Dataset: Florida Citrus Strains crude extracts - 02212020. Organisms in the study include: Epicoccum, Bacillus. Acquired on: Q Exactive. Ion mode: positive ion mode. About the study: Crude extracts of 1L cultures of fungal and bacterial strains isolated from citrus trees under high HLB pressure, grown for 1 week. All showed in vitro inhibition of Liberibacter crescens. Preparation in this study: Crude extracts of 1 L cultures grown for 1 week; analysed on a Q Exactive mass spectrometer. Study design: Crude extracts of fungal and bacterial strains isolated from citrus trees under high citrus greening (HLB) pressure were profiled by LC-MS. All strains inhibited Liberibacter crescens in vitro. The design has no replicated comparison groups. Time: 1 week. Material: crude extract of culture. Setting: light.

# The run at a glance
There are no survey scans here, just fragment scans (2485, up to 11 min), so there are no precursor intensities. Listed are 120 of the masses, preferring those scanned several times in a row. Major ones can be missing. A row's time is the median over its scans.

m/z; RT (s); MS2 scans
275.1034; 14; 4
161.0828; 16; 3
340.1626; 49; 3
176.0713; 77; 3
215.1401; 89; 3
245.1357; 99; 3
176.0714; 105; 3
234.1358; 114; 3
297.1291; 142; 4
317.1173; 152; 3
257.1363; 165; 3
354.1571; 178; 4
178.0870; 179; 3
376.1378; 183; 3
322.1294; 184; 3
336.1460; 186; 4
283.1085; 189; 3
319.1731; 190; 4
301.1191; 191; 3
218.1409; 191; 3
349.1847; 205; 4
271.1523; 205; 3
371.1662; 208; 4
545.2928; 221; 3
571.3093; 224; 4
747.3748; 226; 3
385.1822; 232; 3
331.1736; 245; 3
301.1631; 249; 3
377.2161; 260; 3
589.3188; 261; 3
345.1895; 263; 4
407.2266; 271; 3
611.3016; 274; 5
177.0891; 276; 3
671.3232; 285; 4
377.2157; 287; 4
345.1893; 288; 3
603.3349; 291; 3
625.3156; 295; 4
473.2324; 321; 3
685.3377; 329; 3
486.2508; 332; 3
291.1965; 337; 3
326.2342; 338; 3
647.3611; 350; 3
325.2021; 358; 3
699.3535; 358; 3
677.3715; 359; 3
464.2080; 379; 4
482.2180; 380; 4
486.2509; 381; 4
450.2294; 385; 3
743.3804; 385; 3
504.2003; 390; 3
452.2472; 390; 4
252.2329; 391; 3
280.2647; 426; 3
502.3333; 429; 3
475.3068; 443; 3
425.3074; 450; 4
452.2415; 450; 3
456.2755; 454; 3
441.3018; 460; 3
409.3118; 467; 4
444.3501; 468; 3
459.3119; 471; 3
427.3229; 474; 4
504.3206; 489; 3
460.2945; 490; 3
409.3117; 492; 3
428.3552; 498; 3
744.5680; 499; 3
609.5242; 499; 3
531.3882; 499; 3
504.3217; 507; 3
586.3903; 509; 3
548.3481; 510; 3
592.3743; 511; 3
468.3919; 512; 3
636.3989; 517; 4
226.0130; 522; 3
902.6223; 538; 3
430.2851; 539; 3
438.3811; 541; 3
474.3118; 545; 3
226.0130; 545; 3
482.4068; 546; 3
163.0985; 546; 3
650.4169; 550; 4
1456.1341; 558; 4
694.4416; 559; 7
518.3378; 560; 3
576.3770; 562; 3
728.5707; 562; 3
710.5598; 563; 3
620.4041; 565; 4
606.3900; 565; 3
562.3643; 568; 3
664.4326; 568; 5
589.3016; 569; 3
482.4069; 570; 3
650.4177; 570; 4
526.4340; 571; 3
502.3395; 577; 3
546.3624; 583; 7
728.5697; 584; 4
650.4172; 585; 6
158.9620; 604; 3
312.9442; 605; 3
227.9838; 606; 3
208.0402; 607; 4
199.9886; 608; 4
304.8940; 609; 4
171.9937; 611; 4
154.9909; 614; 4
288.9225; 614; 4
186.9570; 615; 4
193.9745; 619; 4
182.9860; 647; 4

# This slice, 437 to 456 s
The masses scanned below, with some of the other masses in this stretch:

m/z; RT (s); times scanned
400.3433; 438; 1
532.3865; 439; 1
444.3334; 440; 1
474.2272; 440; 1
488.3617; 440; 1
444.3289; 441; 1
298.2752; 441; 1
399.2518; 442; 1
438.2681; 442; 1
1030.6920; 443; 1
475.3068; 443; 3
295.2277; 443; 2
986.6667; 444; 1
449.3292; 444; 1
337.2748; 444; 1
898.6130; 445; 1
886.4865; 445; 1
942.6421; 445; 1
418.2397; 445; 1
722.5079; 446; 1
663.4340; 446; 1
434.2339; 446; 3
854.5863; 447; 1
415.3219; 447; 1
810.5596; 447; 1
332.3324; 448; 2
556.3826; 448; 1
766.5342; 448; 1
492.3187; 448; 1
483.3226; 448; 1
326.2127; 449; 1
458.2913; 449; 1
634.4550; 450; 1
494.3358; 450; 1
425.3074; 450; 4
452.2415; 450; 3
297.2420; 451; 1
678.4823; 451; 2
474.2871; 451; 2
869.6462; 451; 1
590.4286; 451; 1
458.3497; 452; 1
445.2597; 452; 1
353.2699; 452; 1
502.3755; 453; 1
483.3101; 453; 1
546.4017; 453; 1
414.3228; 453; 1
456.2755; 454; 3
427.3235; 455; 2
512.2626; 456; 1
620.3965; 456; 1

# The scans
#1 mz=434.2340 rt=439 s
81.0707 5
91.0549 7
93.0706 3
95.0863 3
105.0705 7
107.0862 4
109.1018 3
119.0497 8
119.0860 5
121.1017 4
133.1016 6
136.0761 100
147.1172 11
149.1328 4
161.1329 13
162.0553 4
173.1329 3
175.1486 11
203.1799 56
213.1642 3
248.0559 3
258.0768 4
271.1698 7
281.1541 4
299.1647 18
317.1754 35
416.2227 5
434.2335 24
Ion formula C27H32NO4+; adduct and structure open. Estimated probability 0.98.
Peak formulas, by exact mass:
  81.0707 C6H9+
  91.0549 C7H7+
  105.0705 C8H9+
  119.0497 C8H7O+
  119.0860 C9H11+
  133.1016 C10H13+
  136.0761 C8H10NO+
  147.1172 C11H15+
  161.1329 C12H17+
  175.1486 C13H19+
  203.1799 C15H23+
  271.1698 C18H23O2+
  281.1541 C19H21O2+
  299.1647 C19H23O3+
  317.1754 C19H25O4+
  416.2227 C27H30NO3+
  434.2335 C27H32NO4+ (precursor)

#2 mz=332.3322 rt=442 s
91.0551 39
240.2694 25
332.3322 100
Benzyl-dimethyl-tetradecylammonium, CCCCCCCCCCCCCC[N+](C)(C)Cc1ccccc1 or a close isomer (C23H42N, [M]+). Estimated probability 0.97.
Peak formulas, by exact mass:
  91.0551 C7H7+
  240.2694 C16H34N+
  332.3322 C23H42N+ (precursor)

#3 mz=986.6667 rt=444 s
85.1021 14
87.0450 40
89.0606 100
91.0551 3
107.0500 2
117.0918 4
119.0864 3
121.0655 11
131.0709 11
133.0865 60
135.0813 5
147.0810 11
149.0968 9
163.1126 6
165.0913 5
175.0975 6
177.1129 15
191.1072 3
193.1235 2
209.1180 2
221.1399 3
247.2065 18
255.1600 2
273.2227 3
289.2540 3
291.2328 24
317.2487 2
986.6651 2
[M+NH4]+ of C49H92O18; best candidate, uncertain: CCCCCCCCCc1ccc(OCCOCCOCCOCCOCCOCCOCCOCCOCCOCCOCCOCCOCCOCCOCCOCCOCCO)cc1. Estimated probability 0.60.
Peak formulas, by exact mass:
  85.1021 C6H13+
  87.0450 C4H7O2+
  89.0606 C4H9O2+
  121.0655 C8H9O+
  131.0709 C6H11O3+
  133.0865 C6H13O3+
  135.0813 C9H11O+
  147.0810 C10H11O+
  149.0968 C10H13O+
  163.1126 C11H15O+
  165.0913 C10H13O2+
  175.0975 C8H15O4+
  177.1129 C8H17O4+
  247.2065 C17H27O+
  291.2328 C19H31O2+
  986.6651 C49H96NO18+ (precursor)
Ranked candidates for C49H92O18 [M+NH4]+:
  CCCCCCCCCc1ccc(OCCOCCOCCOCCOCCOCCOCCOCCOCCOCCOCCOCCOCCOCCOCCOCCOCCO)cc1, p=60%
  other, p=40%

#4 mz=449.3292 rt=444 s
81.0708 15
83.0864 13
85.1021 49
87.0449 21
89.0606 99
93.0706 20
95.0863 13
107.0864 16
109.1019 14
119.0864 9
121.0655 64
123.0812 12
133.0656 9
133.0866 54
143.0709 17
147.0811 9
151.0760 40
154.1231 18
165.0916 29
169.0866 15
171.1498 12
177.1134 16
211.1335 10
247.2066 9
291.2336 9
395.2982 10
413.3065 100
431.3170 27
Losses from the precursor: 3 H2O to 395.2982. Fragments with one fitting formula: 143.0709 C7H11O3+, 133.0866 C6H13O3+, 123.0812 C8H11O+, 121.0655 C8H9O+, 119.0864 C9H11+, 109.1019 C8H13+, 107.0864 C8H11+, 95.0863 C7H11+, 93.0706 C7H9+, 89.0606 C4H9O2+, 87.0449 C4H7O2+, 85.1021 C6H13+, 83.0864 C6H11+, 81.0708 C6H9+. Often a marker: 133.0866 (polyethylene glycol unit), 89.0606 (polyethylene glycol unit); isomers are possible. No formula scored well. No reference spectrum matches.

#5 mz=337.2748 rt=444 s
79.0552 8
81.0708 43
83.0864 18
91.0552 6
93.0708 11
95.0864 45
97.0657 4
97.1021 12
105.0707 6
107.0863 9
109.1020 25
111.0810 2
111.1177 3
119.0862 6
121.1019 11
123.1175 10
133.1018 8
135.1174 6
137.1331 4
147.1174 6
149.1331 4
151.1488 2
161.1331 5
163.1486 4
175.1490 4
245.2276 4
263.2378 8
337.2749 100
Ion formula C21H37O3+; adduct and structure open. Estimated probability 1.00.
Peak formulas, by exact mass:
  79.0552 C6H7+
  81.0708 C6H9+
  83.0864 C6H11+
  91.0552 C7H7+
  93.0708 C7H9+
  95.0864 C7H11+
  97.0657 C6H9O+
  97.1021 C7H13+
  105.0707 C8H9+
  107.0863 C8H11+
  109.1020 C8H13+
  111.0810 C7H11O+
  111.1177 C8H15+
  119.0862 C9H11+
  121.1019 C9H13+
  123.1175 C9H15+
  133.1018 C10H13+
  135.1174 C10H15+
  137.1331 C10H17+
  147.1174 C11H15+
  149.1331 C11H17+
  151.1488 C11H19+
  161.1331 C12H17+
  163.1486 C12H19+
  175.1490 C13H19+
  245.2276 C18H29+
  263.2378 C18H31O+
  337.2749 C21H37O3+ (precursor)

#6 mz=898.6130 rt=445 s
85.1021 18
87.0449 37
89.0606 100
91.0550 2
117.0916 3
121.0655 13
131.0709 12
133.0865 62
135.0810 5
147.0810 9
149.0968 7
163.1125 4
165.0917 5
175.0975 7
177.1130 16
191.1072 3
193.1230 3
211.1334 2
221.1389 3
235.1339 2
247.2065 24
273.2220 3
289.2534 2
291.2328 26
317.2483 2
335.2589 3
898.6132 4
Tentatively CCCCCCCCCc1ccc(OCCOCCOCCOCCOCCOCCOCCOCCOCCOCCOCCOCCOCCOCCOCCO)cc1 or a related isomer (C45H84O16, [M+NH4]+). Estimated probability 0.52.
Peak formulas, by exact mass:
  85.1021 C6H13+
  87.0449 C4H7O2+
  89.0606 C4H9O2+
  121.0655 C8H9O+
  131.0709 C6H11O3+
  133.0865 C6H13O3+
  135.0810 C9H11O+
  147.0810 C10H11O+
  149.0968 C10H13O+
  163.1125 C11H15O+
  165.0917 C10H13O2+
  175.0975 C8H15O4+
  177.1130 C8H17O4+
  247.2065 C17H27O+
  291.2328 C19H31O2+
  898.6132 C45H88NO16+ (precursor)
Ranked candidates for C45H84O16 [M+NH4]+:
  CCCCCCCCCc1ccc(OCCOCCOCCOCCOCCOCCOCCOCCOCCOCCOCCOCCOCCOCCOCCO)cc1, p=39%
  CCC(C)CCC(CC)c1ccc(OCCOCCOCCOCCOCCOCCOCCOCCOCCOCCOCCOCCOCCOCCOCCO)cc1, p=4%
  other, p=57%

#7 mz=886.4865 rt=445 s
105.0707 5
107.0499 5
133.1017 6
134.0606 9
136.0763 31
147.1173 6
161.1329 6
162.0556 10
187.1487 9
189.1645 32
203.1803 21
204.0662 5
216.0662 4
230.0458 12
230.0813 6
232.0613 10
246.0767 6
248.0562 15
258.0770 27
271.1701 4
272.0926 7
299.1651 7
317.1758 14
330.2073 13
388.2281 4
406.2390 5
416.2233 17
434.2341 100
Fragments with one fitting formula: 161.1329 C12H17+, 147.1173 C11H15+, 136.0763 C8H10NO+, 133.1017 C10H13+, 107.0499 C7H7O+. Often a marker: 136.0763 (tyrosine immonium); isomers are possible. No formula scored well. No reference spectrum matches.

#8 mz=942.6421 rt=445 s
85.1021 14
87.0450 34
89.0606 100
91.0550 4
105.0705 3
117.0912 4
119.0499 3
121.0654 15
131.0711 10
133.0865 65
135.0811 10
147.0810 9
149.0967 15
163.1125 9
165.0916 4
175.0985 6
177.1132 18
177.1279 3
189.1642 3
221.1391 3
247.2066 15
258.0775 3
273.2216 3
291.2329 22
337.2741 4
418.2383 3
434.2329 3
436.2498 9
Tentatively CCCCCCCCCc1ccc(OCCOCCOCCOCCOCCOCCOCCOCCOCCOCCOCCOCCOCCOCCOCCOCCO)cc1 or a related isomer (C47H88O17, [M+NH4]+). Estimated probability 0.52.
Peak formulas, by exact mass:
  85.1021 C6H13+
  87.0450 C4H7O2+
  89.0606 C4H9O2+
  117.0912 C6H13O2+
  121.0654 C8H9O+
  131.0711 C6H11O3+
  133.0865 C6H13O3+
  135.0811 C9H11O+
  147.0810 C10H11O+
  149.0967 C10H13O+
  163.1125 C11H15O+
  177.1132 C8H17O4+
  247.2066 C17H27O+
  291.2329 C19H31O2+
  436.2498 C27H34NO4+
Ranked candidates for C47H88O17 [M+NH4]+:
  CCCCCCCCCc1ccc(OCCOCCOCCOCCOCCOCCOCCOCCOCCOCCOCCOCCOCCOCCOCCOCCO)cc1, p=37%
  CCCCCCC(C)(C)c1ccc(OCCOCCOCCOCCOCCOCCOCCOCCOCCOCCOCCOCCOCCOCCOCCOCCO)cc1, p=7%
  CCCCCC(C)(CC)c1ccc(OCCOCCOCCOCCOCCOCCOCCOCCOCCOCCOCCOCCOCCOCCOCCOCCO)cc1, p=6%
  CCCC(C)(CC(C)C)c1ccc(OCCOCCOCCOCCOCCOCCOCCOCCOCCOCCOCCOCCOCCOCCOCCOCCO)cc1, p=6%
  other, p=44%

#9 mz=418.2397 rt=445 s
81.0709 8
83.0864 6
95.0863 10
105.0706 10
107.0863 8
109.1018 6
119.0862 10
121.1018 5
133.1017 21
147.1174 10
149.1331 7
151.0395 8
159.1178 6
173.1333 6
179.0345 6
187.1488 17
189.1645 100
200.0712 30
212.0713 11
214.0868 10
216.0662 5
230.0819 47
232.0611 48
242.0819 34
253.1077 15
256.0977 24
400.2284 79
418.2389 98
Ion formula C27H32NO3+; adduct and structure open. Estimated probability 0.95.
Peak formulas, by exact mass:
  81.0709 C6H9+
  83.0864 C6H11+
  95.0863 C7H11+
  105.0706 C8H9+
  107.0863 C8H11+
  109.1018 C8H13+
  119.0862 C9H11+
  121.1018 C9H13+
  133.1017 C10H13+
  147.1174 C11H15+
  149.1331 C11H17+
  151.0395 C8H7O3+
  159.1178 C12H15+
  173.1333 C13H17+
  187.1488 C14H19+
  189.1645 C14H21+
  200.0712 C12H10NO2+
  212.0713 C13H10NO2+
  214.0868 C13H12NO2+
  216.0662 C12H10NO3+
  230.0819 C13H12NO3+
  242.0819 C14H12NO3+
  256.0977 C15H14NO3+
  400.2284 C27H30NO2+
  418.2389 C27H32NO3+ (precursor)

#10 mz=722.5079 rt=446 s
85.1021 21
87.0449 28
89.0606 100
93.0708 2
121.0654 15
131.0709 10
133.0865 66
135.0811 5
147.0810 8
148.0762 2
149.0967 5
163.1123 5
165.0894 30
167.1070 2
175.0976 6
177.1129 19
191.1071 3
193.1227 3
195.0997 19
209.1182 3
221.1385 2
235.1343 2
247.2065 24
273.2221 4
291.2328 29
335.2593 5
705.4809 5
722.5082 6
Tentatively CCCCCCCCCc1ccc(OCCOCCOCCOCCOCCOCCOCCOCCOCCOCCOCCO)cc1 or a related isomer (C37H68O12, [M+NH4]+). Estimated probability 0.52.
Peak formulas, by exact mass:
  85.1021 C6H13+
  87.0449 C4H7O2+
  89.0606 C4H9O2+
  121.0654 C8H9O+
  131.0709 C6H11O3+
  133.0865 C6H13O3+
  135.0811 C9H11O+
  147.0810 C10H11O+
  149.0967 C10H13O+
  163.1123 C11H15O+
  175.0976 C8H15O4+
  177.1129 C8H17O4+
  247.2065 C17H27O+
  291.2328 C19H31O2+
  335.2593 C21H35O3+
  705.4809 C37H69O12+
  722.5082 C37H72NO12+ (precursor)
Ranked candidates for C37H68O12 [M+NH4]+:
  CCCCCCCCCc1ccc(OCCOCCOCCOCCOCCOCCOCCOCCOCCOCCOCCO)cc1, p=34%
  CCCCCCC(C)(C)c1ccc(OCCOCCOCCOCCOCCOCCOCCOCCOCCOCCOCCO)cc1, p=9%
  CCC(C)CCC(CC)c1ccc(OCCOCCOCCOCCOCCOCCOCCOCCOCCOCCOCCO)cc1, p=4%
  other, p=53%

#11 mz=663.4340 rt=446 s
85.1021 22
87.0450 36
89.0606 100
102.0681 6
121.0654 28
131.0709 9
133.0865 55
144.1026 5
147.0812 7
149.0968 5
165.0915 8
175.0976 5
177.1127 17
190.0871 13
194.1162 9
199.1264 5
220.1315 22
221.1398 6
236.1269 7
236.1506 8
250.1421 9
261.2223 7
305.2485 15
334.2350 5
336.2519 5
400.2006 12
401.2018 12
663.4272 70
Fragments with one fitting formula: 149.0968 C10H13O+, 133.0865 C6H13O3+, 131.0709 C6H11O3+, 121.0654 C8H9O+, 89.0606 C4H9O2+, 87.0450 C4H7O2+, 85.1021 C6H13+. Often a marker: 133.0865 (polyethylene glycol unit), 89.0606 (polyethylene glycol unit); isomers are possible. No formula scored well. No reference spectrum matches.

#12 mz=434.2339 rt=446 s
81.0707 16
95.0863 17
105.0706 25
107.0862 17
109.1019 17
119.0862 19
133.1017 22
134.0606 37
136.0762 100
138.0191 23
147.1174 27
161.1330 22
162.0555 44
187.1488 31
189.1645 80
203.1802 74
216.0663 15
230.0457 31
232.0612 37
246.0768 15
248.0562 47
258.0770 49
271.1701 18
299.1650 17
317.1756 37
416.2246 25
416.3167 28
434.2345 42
Likely formula C27H31NO4 ([M+H]+, ion C27H32NO4+). Estimated probability 0.84.
Peak formulas, by exact mass:
  81.0707 C6H9+
  95.0863 C7H11+
  105.0706 C8H9+
  107.0862 C8H11+
  109.1019 C8H13+
  119.0862 C9H11+
  133.1017 C10H13+
  134.0606 C8H8NO+
  136.0762 C8H10NO+
  138.0191 C6H4NO3+
  147.1174 C11H15+
  161.1330 C12H17+
  162.0555 C9H8NO2+
  187.1488 C14H19+
  189.1645 C14H21+
  203.1802 C15H23+
  216.0663 C12H10NO3+
  230.0457 C12H8NO4+
  232.0612 C12H10NO4+
  246.0768 C13H12NO4+
  258.0770 C14H12NO4+
  271.1701 C18H23O2+
  299.1650 C19H23O3+
  317.1756 C19H25O4+
  416.2246 C27H30NO3+
  434.2345 C27H32NO4+ (precursor)
Ranked candidates for C27H31NO4 [M+H]+:
  Ilicicolin H, CC=CC1C(C(=O)c2c(O)ncc(-c3ccc(O)cc3)c2O)C=C(C)C2CCC(C)CC21, p=47%
  other, p=53%

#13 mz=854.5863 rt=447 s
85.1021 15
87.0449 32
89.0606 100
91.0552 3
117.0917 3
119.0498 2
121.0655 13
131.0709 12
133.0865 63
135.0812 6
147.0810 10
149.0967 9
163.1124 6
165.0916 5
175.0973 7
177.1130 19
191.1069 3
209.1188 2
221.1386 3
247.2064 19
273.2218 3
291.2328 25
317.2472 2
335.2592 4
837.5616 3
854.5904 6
Tentatively CCCCCCCCCc1ccc(OCCOCCOCCOCCOCCOCCOCCOCCOCCOCCOCCOCCOCCOCCO)cc1 or a related isomer (C43H80O15, [M+NH4]+). Estimated probability 0.52.
Peak formulas, by exact mass:
  85.1021 C6H13+
  87.0449 C4H7O2+
  89.0606 C4H9O2+
  121.0655 C8H9O+
  131.0709 C6H11O3+
  133.0865 C6H13O3+
  135.0812 C9H11O+
  147.0810 C10H11O+
  149.0967 C10H13O+
  163.1124 C11H15O+
  165.0916 C10H13O2+
  175.0973 C8H15O4+
  177.1130 C8H17O4+
  247.2064 C17H27O+
  291.2328 C19H31O2+
  854.5904 C43H84NO15+ (precursor)
Ranked candidates for C43H80O15 [M+NH4]+:
  CCCCCCCCCc1ccc(OCCOCCOCCOCCOCCOCCOCCOCCOCCOCCOCCOCCOCCOCCO)cc1, p=33%
  CCC(C)CCC(CC)c1ccc(OCCOCCOCCOCCOCCOCCOCCOCCOCCOCCOCCOCCOCCOCCO)cc1, p=6%
  CCCCCCC(C)(C)c1ccc(OCCOCCOCCOCCOCCOCCOCCOCCOCCOCCOCCOCCOCCOCCO)cc1, p=4%
  other, p=57%

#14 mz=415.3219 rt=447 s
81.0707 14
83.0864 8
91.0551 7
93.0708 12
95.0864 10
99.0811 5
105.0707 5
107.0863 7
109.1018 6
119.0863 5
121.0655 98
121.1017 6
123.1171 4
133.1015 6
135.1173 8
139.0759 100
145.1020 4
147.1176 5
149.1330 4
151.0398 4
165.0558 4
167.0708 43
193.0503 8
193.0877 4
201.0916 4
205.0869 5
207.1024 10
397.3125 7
Ion formula C27H43O3+; adduct and structure open. Estimated probability 1.00.
Peak formulas, by exact mass:
  81.0707 C6H9+
  83.0864 C6H11+
  91.0551 C7H7+
  93.0708 C7H9+
  95.0864 C7H11+
  99.0811 C6H11O+
  105.0707 C8H9+
  107.0863 C8H11+
  109.1018 C8H13+
  119.0863 C9H11+
  121.0655 C8H9O+
  121.1017 C9H13+
  133.1015 C10H13+
  135.1173 C10H15+
  139.0759 C8H11O2+
  145.1020 C11H13+
  147.1176 C11H15+
  151.0398 C8H7O3+
  167.0708 C9H11O3+
  201.0916 C13H13O2+
  205.0869 C12H13O3+
  207.1024 C12H15O3+
  397.3125 C27H41O2+

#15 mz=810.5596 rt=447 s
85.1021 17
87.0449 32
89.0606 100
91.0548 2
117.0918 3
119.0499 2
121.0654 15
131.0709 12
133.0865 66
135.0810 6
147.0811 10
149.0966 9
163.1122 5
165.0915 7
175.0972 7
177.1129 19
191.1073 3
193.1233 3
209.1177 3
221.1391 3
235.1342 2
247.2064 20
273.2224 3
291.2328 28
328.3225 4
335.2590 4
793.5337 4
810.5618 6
Tentatively CCCCCCCCCc1ccc(OCCOCCOCCOCCOCCOCCOCCOCCOCCOCCOCCOCCOCCO)cc1 or a related isomer (C41H76O14, [M+NH4]+). Estimated probability 0.52.
Peak formulas, by exact mass:
  85.1021 C6H13+
  87.0449 C4H7O2+
  89.0606 C4H9O2+
  121.0654 C8H9O+
  131.0709 C6H11O3+
  133.0865 C6H13O3+
  135.0810 C9H11O+
  147.0811 C10H11O+
  149.0966 C10H13O+
  163.1122 C11H15O+
  165.0915 C10H13O2+
  175.0972 C8H15O4+
  177.1129 C8H17O4+
  247.2064 C17H27O+
  291.2328 C19H31O2+
  810.5618 C41H80NO14+ (precursor)
Ranked candidates for C41H76O14 [M+NH4]+:
  CCCCCCCCCc1ccc(OCCOCCOCCOCCOCCOCCOCCOCCOCCOCCOCCOCCOCCO)cc1, p=23%
  CCCCCCC(C)(C)c1ccc(OCCOCCOCCOCCOCCOCCOCCOCCOCCOCCOCCOCCOCCO)cc1, p=5%
  CCC(C)CCC(CC)c1ccc(OCCOCCOCCOCCOCCOCCOCCOCCOCCOCCOCCOCCOCCO)cc1, p=5%
  CCCCCC(C)(CC)c1ccc(OCCOCCOCCOCCOCCOCCOCCOCCOCCOCCOCCOCCOCCO)cc1, p=3%
  other, p=64%

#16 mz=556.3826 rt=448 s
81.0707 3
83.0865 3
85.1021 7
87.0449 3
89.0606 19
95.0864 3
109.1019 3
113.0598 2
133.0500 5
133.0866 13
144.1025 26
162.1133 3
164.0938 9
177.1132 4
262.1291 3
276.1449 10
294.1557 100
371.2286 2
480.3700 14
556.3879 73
Fragments with one fitting formula: 164.0938 C7H10N5+, 144.1025 C7H14NO2+, 133.0866 C6H13O3+, 89.0606 C4H9O2+, 85.1021 C6H13+. Often a marker: 89.0606 (polyethylene glycol unit); isomers are possible. No formula scored well. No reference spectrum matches.

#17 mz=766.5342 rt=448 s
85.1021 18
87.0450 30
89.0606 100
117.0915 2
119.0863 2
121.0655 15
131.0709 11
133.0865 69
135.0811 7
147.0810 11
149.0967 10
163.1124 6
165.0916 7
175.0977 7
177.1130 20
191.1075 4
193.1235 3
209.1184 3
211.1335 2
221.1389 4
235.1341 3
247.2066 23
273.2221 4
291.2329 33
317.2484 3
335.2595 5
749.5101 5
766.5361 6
Tentatively CCCCCCCCCc1ccc(OCCOCCOCCOCCOCCOCCOCCOCCOCCOCCOCCOCCO)cc1 or a related isomer (C39H72O13, [M+NH4]+). Estimated probability 0.52.
Peak formulas, by exact mass:
  85.1021 C6H13+
  87.0450 C4H7O2+
  89.0606 C4H9O2+
  121.0655 C8H9O+
  131.0709 C6H11O3+
  133.0865 C6H13O3+
  135.0811 C9H11O+
  147.0810 C10H11O+
  149.0967 C10H13O+
  163.1124 C11H15O+
  165.0916 C10H13O2+
  175.0977 C8H15O4+
  177.1130 C8H17O4+
  247.2066 C17H27O+
  273.2221 C19H29O+
  291.2329 C19H31O2+
  335.2595 C21H35O3+
  749.5101 C39H73O13+
  766.5361 C39H76NO13+ (precursor)
Ranked candidates for C39H72O13 [M+NH4]+:
  CCCCCCCCCc1ccc(OCCOCCOCCOCCOCCOCCOCCOCCOCCOCCOCCOCCO)cc1, p=33%
  CCCCCCC(C)(C)c1ccc(OCCOCCOCCOCCOCCOCCOCCOCCOCCOCCOCCOCCO)cc1, p=4%
  other, p=63%

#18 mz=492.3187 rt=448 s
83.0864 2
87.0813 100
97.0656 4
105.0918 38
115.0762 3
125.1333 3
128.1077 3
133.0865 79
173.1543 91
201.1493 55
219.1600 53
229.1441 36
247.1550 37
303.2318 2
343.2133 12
Formula candidates: C24H46NO9+ 0.81. The first would be C24H42O9 as [M+NH4]+. If C24H46NO9+: assigned ions: 343.2133 C18H31O6+, 247.1550 C12H23O5+, 229.1441 C12H21O4+, 219.1600 C11H23O4+, 201.1493 C11H21O3+, 173.1543 C10H21O2+, 133.0865 C6H13O3+, 105.0918 C5H13O2+, 97.0656 C6H9O+, 87.0813 C5H11O+. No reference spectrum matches.

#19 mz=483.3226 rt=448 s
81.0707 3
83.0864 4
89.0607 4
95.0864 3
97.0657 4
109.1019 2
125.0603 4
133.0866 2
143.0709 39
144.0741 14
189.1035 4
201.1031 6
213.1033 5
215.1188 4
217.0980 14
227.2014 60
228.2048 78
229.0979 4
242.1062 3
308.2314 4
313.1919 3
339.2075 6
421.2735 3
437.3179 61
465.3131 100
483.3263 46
Losses from the precursor: H2O to 465.3131, CH2O2 to 437.3179. Fragments with one fitting formula: 143.0709 C7H11O3+. No formula scored well. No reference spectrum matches.

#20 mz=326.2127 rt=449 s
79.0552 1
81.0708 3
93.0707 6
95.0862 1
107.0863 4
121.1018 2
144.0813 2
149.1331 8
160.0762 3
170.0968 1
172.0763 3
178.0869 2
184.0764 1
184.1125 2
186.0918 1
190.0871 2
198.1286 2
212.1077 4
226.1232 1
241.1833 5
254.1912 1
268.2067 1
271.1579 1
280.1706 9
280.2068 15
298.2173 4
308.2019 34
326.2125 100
Likely formula C21H27NO2 ([M+H]+, ion C21H28NO2+). Estimated probability 0.89.
Peak formulas, by exact mass:
  81.0708 C6H9+
  93.0707 C7H9+
  107.0863 C8H11+
  121.1018 C9H13+
  144.0813 C10H10N+
  149.1331 C11H17+
  160.0762 C10H10NO+
  172.0763 C11H10NO+
  178.0869 C10H12NO2+
  184.1125 C13H14N+
  190.0871 C11H12NO2+
  198.1286 C14H16N+
  212.1077 C14H14NO+
  226.1232 C15H16NO+
  241.1833 C17H23N+•
  280.1706 C19H22NO+
  280.2068 C20H26N+
  298.2173 C20H28NO+
  308.2019 C21H26NO+
  326.2125 C21H28NO2+ (precursor)

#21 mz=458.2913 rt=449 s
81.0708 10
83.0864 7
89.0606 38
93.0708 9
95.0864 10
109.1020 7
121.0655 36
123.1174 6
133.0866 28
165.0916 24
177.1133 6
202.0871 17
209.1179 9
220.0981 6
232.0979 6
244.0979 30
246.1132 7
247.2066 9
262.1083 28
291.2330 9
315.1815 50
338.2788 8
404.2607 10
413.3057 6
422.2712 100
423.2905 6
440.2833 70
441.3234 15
Ion formula C27H40NO5+; adduct and structure open. Estimated probability 0.93.
Peak formulas, by exact mass:
  81.0708 C6H9+
  83.0864 C6H11+
  93.0708 C7H9+
  95.0864 C7H11+
  109.1020 C8H13+
  121.0655 C8H9O+
  123.1174 C9H15+
  165.0916 C10H13O2+
  202.0871 C12H12NO2+
  209.1179 C12H17O3+
  220.0981 C12H14NO3+
  232.0979 C13H14NO3+
  244.0979 C14H14NO3+
  246.1132 C14H16NO3+
  247.2066 C17H27O+
  262.1083 C14H16NO4+
  291.2330 C19H31O2+
  404.2607 C27H34NO2+
  422.2712 C27H36NO3+
  440.2833 C27H38NO4+

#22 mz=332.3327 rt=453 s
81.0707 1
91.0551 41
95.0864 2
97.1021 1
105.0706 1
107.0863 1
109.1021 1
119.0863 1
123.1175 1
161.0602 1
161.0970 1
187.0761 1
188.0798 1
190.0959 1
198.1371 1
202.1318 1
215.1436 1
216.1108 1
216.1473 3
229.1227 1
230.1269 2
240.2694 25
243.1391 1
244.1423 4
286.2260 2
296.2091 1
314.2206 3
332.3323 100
Benzyl-dimethyl-tetradecylammonium, CCCCCCCCCCCCCC[N+](C)(C)Cc1ccccc1 or a close isomer (C23H42N, [M]+). Estimated probability 0.91.
Peak formulas, by exact mass:
  91.0551 C7H7+
  95.0864 C7H11+
  240.2694 C16H34N+
  332.3323 C23H42N+ (precursor)

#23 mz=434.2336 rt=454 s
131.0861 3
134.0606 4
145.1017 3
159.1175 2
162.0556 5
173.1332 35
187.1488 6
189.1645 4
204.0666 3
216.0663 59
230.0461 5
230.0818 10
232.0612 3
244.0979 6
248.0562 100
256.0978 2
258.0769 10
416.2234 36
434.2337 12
Likely formula C27H31NO4 ([M+H]+, ion C27H32NO4+). Estimated probability 0.96.
Peak formulas, by exact mass:
  134.0606 C8H8NO+
  162.0556 C9H8NO2+
  173.1332 C13H17+
  187.1488 C14H19+
  189.1645 C14H21+
  216.0663 C12H10NO3+
  230.0461 C12H8NO4+
  230.0818 C13H12NO3+
  244.0979 C14H14NO3+
  258.0769 C14H12NO4+
  416.2234 C27H30NO3+
  434.2337 C27H32NO4+ (precursor)
Ranked candidates for C27H31NO4 [M+H]+:
  Ilicicolin H, CC=CC1C(C(=O)c2c(O)ncc(-c3ccc(O)cc3)c2O)C=C(C)C2CCC(C)CC21, p=48%
  other, p=52%

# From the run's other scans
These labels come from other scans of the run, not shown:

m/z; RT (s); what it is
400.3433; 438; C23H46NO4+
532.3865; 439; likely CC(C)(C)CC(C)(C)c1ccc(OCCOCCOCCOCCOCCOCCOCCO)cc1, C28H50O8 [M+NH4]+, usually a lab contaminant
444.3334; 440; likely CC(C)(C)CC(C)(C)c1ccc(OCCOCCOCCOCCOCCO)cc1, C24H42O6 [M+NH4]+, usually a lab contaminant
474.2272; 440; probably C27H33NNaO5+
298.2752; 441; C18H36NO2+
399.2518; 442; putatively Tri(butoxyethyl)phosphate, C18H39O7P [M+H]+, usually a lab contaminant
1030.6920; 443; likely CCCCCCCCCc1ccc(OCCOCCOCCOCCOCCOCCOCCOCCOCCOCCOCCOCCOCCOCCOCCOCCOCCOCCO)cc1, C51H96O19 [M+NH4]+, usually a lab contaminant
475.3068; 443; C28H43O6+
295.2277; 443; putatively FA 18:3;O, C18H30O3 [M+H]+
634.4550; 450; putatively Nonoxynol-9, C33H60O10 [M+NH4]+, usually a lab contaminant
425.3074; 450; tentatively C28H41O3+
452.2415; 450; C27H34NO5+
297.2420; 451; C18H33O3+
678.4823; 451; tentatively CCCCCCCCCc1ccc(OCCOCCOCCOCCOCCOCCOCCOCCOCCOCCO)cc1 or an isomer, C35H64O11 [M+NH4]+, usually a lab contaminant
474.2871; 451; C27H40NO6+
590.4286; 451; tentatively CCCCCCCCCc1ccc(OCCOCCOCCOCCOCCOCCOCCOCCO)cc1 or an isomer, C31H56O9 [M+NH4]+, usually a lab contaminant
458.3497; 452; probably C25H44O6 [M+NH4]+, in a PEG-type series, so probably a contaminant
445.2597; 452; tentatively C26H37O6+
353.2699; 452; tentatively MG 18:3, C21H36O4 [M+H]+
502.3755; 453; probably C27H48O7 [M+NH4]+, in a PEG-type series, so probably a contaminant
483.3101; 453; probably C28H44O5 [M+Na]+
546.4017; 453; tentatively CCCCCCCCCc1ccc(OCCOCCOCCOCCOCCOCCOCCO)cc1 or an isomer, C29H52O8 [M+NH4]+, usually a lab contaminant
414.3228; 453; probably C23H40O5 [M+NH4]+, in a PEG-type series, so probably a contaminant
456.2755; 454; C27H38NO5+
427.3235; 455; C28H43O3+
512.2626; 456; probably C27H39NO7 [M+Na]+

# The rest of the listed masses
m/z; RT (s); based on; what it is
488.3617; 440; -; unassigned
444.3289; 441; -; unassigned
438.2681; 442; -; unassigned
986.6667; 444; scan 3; tentatively CCCCCCCCCc1ccc(OCCOCCOCCOCCOCCOCCOCCOCCOCCOCCOCCOCCOCCOCCOCCOCCOCCO)cc1, C49H92O18 [M+NH4]+, usually a lab contaminant
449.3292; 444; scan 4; unassigned
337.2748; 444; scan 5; C21H37O3+
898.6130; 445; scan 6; tentatively CCCCCCCCCc1ccc(OCCOCCOCCOCCOCCOCCOCCOCCOCCOCCOCCOCCOCCOCCOCCO)cc1 or an isomer, C45H84O16 [M+NH4]+, usually a lab contaminant
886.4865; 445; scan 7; unassigned
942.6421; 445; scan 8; tentatively CCCCCCCCCc1ccc(OCCOCCOCCOCCOCCOCCOCCOCCOCCOCCOCCOCCOCCOCCOCCOCCO)cc1 or an isomer, C47H88O17 [M+NH4]+, usually a lab contaminant
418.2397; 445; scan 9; C27H32NO3+
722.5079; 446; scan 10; tentatively CCCCCCCCCc1ccc(OCCOCCOCCOCCOCCOCCOCCOCCOCCOCCOCCO)cc1 or an isomer, C37H68O12 [M+NH4]+, usually a lab contaminant
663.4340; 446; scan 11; unassigned
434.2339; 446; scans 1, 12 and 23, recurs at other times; probably C27H31NO4 [M+H]+ (perhaps background, or a peak's tail)
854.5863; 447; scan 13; tentatively CCCCCCCCCc1ccc(OCCOCCOCCOCCOCCOCCOCCOCCOCCOCCOCCOCCOCCOCCO)cc1 or an isomer, C43H80O15 [M+NH4]+, usually a lab contaminant
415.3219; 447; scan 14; C27H43O3+
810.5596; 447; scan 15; tentatively CCCCCCCCCc1ccc(OCCOCCOCCOCCOCCOCCOCCOCCOCCOCCOCCOCCOCCO)cc1 or an isomer, C41H76O14 [M+NH4]+, usually a lab contaminant
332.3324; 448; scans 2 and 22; Benzyl-dimethyl-tetradecylammonium or an isomer, C23H42N [M]+, usually a lab contaminant
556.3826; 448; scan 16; unassigned
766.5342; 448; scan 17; tentatively CCCCCCCCCc1ccc(OCCOCCOCCOCCOCCOCCOCCOCCOCCOCCOCCOCCO)cc1 or an isomer, C39H72O13 [M+NH4]+, usually a lab contaminant
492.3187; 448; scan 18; unassigned
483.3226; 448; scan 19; unassigned
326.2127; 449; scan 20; probably C21H27NO2 [M+H]+
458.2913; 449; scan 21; C27H40NO5+
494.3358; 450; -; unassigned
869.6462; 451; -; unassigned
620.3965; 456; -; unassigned